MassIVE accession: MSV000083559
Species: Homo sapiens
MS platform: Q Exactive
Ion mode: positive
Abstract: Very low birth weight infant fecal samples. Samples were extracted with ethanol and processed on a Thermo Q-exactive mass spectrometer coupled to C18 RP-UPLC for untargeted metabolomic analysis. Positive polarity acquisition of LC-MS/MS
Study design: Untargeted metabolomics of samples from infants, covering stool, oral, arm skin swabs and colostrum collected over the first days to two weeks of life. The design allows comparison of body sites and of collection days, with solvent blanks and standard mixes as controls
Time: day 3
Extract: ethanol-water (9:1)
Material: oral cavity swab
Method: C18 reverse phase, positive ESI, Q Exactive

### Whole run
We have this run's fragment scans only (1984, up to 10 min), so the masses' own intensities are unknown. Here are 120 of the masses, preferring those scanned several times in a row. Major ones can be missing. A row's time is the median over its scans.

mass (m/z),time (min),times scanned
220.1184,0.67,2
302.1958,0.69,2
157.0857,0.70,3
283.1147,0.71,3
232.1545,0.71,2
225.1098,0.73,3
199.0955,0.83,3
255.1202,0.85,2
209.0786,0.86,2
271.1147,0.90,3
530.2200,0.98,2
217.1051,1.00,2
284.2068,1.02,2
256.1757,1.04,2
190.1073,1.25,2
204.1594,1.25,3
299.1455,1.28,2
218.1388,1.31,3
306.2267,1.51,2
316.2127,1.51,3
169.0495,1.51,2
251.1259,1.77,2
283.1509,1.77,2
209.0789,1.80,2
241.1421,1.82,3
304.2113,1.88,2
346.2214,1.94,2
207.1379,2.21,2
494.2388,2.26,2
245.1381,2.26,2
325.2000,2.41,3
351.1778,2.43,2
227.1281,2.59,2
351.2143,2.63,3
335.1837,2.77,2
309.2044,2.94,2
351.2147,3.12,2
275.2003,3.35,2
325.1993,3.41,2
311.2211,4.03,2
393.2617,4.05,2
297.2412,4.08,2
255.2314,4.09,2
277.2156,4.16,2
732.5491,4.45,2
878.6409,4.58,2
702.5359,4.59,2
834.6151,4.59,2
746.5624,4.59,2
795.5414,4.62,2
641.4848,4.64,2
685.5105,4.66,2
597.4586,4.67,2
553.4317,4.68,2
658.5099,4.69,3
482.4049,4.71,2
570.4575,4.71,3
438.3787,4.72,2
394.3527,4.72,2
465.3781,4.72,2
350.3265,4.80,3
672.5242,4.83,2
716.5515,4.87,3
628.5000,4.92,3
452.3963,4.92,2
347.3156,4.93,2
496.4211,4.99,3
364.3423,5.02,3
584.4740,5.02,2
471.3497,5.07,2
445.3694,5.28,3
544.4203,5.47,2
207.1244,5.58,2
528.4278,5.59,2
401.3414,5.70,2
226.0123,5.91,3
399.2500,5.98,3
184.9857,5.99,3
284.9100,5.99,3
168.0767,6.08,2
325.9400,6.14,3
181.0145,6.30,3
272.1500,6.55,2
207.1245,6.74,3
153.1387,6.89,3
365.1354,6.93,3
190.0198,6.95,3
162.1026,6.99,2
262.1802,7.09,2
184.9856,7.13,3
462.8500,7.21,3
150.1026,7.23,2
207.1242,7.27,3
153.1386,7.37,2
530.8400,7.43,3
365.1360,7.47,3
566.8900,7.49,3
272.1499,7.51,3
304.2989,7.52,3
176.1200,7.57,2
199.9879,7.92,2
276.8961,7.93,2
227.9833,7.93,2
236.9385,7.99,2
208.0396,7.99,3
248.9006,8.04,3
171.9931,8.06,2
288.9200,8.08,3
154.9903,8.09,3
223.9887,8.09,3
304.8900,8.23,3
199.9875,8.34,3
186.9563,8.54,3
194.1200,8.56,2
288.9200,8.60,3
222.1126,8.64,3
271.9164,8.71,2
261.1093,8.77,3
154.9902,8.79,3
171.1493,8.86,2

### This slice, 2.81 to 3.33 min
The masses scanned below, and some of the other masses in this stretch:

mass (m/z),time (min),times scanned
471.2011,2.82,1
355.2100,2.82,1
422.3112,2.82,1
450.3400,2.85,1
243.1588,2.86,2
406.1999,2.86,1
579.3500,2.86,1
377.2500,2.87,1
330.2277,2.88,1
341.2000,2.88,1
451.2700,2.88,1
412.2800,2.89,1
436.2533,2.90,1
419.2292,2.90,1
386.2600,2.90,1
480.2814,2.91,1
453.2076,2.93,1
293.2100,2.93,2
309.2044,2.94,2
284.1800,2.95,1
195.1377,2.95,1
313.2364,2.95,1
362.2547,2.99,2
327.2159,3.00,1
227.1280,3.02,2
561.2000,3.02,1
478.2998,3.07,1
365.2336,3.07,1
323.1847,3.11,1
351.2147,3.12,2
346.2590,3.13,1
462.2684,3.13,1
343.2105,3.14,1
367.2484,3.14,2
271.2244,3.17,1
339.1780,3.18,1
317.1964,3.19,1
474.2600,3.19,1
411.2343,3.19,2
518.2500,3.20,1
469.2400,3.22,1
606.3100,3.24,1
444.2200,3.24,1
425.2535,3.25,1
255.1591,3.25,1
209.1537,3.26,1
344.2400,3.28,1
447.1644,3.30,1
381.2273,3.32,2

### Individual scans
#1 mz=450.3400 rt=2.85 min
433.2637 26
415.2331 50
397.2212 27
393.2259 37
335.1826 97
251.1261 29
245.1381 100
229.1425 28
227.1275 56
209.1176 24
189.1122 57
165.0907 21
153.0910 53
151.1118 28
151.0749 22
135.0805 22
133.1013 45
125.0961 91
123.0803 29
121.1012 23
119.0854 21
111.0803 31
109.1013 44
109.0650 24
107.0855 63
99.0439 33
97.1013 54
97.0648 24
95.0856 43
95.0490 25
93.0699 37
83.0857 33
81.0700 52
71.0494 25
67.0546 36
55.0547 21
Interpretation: Fragments with one fitting formula: 133.1013 C10H13+, 109.1013 C8H13+, 107.0855 C8H11+, 97.1013 C7H13+, 81.0700 C6H9+.

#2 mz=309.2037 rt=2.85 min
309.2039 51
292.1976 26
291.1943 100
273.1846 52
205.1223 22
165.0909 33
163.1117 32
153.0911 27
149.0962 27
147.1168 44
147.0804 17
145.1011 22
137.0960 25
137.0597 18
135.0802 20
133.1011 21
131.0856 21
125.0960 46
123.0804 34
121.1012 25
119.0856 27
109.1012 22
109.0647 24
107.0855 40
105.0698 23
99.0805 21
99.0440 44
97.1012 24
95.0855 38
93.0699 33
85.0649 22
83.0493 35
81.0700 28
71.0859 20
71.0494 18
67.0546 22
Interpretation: Best ion formula, uncertain: C18H29O4+. Confidence 0.61.

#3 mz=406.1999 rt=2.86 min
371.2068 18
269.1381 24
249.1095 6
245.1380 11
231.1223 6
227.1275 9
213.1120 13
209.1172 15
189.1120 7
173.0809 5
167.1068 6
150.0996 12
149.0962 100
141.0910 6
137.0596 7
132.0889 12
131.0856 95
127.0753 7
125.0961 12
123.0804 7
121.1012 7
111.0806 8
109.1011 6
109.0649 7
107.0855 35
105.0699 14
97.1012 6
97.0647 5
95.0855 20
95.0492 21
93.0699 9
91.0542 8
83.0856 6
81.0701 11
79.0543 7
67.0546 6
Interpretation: Formula candidates: C17H32N3O6S+, score 0.08. Fragments with one fitting formula: 131.0856 C10H11+, 107.0855 C8H11+, 105.0699 C8H9+, 95.0855 C7H11+, 81.0701 C6H9+.

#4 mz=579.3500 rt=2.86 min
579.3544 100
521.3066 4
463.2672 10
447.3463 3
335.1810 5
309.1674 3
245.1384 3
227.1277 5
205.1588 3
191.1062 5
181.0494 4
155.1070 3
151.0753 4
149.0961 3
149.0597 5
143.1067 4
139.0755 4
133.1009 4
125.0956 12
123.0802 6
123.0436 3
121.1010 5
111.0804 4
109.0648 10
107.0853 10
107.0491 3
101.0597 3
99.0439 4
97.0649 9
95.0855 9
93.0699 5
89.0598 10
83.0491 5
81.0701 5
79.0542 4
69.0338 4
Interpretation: Best ion formula, uncertain: C32H51O9+. Confidence 0.57.

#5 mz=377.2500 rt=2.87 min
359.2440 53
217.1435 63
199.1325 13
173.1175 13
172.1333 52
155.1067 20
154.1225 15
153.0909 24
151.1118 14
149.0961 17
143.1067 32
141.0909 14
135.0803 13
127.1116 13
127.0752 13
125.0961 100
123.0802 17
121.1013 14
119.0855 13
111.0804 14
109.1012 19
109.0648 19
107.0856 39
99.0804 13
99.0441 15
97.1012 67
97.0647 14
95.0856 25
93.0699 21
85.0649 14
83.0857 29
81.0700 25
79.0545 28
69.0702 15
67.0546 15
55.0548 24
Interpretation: Best ion formula, uncertain: C19H37O7+.

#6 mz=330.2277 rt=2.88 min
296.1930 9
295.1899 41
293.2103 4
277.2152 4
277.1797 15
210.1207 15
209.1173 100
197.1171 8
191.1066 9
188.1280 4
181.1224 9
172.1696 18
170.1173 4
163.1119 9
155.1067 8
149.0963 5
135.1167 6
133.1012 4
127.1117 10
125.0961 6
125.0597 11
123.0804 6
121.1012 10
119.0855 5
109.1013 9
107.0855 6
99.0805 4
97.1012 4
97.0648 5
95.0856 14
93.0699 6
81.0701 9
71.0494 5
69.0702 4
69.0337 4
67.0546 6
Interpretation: Likely formula C17H28O5 ([M+NH4]+, ion C17H32NO5+). Much of the strong signal is not assigned to this ion.

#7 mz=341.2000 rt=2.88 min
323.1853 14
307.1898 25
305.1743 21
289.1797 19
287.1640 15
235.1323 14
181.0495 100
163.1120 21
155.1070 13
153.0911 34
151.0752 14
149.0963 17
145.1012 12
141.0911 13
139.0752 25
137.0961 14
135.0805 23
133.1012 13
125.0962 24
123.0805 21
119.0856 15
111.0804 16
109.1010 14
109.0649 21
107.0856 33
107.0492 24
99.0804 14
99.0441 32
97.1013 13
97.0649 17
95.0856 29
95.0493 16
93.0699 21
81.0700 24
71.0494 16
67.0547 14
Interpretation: Fragments with one fitting formula: 119.0856 C9H11+, 107.0856 C8H11+, 95.0856 C7H11+, 93.0699 C7H9+, 81.0700 C6H9+.

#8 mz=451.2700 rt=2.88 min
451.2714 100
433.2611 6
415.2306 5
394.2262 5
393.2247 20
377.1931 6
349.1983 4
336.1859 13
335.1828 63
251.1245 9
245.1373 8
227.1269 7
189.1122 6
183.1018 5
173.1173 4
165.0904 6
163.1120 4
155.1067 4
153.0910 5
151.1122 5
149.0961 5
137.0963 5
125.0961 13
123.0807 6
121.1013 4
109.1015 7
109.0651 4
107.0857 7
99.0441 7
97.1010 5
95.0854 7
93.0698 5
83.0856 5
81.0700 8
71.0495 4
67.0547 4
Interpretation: Best ion formula, uncertain: C25H39O7+. A better scan would help confirm this. Confidence 0.71.

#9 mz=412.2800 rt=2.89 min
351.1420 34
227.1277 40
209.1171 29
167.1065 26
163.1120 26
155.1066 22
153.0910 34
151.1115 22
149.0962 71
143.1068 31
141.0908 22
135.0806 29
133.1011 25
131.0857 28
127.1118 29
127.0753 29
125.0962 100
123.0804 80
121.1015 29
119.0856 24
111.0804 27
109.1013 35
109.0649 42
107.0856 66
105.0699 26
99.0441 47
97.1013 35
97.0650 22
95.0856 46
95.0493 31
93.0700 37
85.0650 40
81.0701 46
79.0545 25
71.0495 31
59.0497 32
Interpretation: Best ion formula, uncertain: C24H39NNaO3+. Another ion of the same compound would help confirm this. Confidence 0.68.

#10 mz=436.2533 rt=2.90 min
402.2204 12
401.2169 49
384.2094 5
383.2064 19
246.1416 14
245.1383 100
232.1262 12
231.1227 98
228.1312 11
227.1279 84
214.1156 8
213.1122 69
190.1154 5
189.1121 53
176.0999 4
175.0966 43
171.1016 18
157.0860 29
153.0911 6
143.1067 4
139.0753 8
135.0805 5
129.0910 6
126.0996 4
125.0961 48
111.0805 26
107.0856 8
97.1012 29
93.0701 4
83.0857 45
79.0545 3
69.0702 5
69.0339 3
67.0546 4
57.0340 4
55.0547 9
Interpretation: Best ion formula, uncertain: C20H38NO9+.

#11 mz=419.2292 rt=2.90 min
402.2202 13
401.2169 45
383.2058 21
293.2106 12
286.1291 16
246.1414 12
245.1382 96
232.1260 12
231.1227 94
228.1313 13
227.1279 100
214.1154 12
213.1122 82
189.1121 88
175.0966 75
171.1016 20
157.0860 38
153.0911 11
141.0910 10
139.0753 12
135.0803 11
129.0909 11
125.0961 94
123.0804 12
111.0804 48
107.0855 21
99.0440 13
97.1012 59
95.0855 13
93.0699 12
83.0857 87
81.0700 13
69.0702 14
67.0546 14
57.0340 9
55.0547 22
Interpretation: Best ion formula, uncertain: C20H35O9+.

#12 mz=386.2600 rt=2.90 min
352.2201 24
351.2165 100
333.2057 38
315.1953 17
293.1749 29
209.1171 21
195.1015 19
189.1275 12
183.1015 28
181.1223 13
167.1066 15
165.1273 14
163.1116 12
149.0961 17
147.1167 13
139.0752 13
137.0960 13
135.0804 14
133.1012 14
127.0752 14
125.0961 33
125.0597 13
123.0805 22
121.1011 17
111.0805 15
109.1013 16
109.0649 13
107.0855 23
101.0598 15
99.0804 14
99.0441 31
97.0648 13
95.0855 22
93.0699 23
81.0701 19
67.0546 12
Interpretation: Fragments with one fitting formula: 121.1011 C9H13+, 107.0855 C8H11+, 95.0855 C7H11+, 93.0699 C7H9+, 81.0701 C6H9+.

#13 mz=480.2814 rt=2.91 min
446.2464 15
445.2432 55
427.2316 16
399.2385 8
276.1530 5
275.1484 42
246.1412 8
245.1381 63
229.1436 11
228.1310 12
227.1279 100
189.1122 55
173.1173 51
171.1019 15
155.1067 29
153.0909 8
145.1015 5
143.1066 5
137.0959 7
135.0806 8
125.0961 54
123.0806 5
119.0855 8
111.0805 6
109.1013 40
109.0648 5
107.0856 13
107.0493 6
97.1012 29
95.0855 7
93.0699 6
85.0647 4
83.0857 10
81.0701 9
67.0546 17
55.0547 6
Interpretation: Best ion formula, uncertain: C22H42NO10+.

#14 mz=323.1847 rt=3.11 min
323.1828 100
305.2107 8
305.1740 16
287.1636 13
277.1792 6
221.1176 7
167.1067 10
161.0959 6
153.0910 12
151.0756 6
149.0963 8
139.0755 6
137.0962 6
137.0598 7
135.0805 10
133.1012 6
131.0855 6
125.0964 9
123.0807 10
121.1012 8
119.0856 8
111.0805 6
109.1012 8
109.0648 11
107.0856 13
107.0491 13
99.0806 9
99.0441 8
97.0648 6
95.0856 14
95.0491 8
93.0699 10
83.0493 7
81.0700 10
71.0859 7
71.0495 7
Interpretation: The ion is C18H27O5+. Confidence 0.94.

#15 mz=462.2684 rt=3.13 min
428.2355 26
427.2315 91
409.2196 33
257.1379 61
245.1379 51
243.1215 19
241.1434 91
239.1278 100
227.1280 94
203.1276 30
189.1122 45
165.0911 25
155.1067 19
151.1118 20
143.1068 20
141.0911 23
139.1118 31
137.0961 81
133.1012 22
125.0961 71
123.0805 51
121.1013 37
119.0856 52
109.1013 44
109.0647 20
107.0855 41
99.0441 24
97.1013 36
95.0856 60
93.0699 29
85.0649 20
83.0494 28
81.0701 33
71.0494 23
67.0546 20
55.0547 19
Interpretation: Likely formula C22H36O9 ([M+NH4]+, ion C22H40NO9+). Confidence 0.92.

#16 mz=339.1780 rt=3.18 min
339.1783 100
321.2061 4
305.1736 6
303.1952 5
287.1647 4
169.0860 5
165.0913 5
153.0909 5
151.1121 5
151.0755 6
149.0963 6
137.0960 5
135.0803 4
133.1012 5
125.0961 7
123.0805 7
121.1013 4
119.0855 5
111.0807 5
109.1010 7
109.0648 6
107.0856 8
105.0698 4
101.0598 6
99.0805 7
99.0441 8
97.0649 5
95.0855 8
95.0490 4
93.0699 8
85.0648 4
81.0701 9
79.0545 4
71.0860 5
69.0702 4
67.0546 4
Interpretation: Likely formula C16H28O6 ([M+Na]+, ion C16H28NaO6+). Another ion of the same compound would help confirm this. Confidence 0.91.

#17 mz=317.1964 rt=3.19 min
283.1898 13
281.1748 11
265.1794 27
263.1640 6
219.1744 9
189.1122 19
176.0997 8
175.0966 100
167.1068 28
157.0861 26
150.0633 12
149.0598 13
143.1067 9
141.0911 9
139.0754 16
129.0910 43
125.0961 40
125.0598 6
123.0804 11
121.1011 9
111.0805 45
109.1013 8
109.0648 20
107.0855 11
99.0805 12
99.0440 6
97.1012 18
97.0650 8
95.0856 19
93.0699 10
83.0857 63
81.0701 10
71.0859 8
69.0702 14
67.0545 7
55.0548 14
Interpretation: Comes out with scan 16, and together they fit one molecule, C16H28O6, as [M+Na]+ there and [M+H]+ here. So this ion is probably C16H29O6+.

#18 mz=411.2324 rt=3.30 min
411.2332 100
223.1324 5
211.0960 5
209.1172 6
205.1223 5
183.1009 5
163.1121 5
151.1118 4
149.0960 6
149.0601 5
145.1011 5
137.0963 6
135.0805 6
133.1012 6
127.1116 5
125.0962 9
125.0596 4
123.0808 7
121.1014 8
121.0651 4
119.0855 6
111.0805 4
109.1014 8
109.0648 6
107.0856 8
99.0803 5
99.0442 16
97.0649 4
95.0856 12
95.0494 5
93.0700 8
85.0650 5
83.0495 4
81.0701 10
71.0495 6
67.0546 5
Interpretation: Best ion formula, uncertain: C21H35N2O4S+. Another ion of the same compound would help confirm this. Confidence 0.61.

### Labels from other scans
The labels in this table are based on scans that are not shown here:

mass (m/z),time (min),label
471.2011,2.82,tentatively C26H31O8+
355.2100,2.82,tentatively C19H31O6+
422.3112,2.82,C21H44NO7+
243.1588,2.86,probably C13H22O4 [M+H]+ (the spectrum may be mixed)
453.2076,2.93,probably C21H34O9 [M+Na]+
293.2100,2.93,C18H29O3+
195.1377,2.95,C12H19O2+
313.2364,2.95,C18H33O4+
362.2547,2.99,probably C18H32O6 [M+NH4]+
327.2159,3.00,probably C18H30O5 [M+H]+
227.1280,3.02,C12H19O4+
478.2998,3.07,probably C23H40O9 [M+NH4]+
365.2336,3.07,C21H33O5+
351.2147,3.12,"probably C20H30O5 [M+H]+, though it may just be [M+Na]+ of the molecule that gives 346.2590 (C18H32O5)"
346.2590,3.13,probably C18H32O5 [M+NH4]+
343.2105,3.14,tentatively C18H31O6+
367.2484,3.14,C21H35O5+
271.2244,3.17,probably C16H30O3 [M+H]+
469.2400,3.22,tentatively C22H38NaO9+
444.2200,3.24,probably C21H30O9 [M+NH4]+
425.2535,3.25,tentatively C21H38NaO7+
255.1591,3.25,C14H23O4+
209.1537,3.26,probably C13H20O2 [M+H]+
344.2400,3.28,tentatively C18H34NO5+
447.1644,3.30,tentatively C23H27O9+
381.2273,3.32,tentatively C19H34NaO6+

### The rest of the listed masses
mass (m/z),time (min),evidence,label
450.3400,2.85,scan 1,no label
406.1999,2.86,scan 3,no label
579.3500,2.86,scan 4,tentatively C32H51O9+
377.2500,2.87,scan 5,tentatively C19H37O7+
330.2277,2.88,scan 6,probably C17H28O5 [M+NH4]+ (the spectrum may be mixed)
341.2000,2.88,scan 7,no label
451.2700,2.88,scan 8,tentatively C25H39O7+
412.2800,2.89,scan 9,tentatively C24H39NNaO3+
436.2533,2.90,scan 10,tentatively C20H38NO9+
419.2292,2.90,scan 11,tentatively C20H35O9+
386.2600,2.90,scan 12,no label
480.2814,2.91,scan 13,tentatively C22H42NO10+
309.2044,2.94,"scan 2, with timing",probably [M+H-H2O]+ of the molecule that gives 327.2159 (C18H30O5)
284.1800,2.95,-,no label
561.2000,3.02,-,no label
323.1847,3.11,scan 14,C18H27O5+
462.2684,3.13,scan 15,probably C22H36O9 [M+NH4]+
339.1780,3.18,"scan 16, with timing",probably [M+Na]+ of the molecule that gives 317.1964 (C16H28O6)
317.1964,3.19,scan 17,probably C16H28O6 [M+H]+
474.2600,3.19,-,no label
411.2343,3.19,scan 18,tentatively C21H35N2O4S+
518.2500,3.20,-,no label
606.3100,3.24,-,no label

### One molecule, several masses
- At 3.00 min, 2 masses probably come from one molecule, C18H30O5: 327.2159 [M+H]+ and 309.2044 [M+H-H2O]+.
- At 3.19 min, 2 masses probably come from one molecule, C16H28O6: 317.1964 [M+H]+ and 339.1780 [M+Na]+.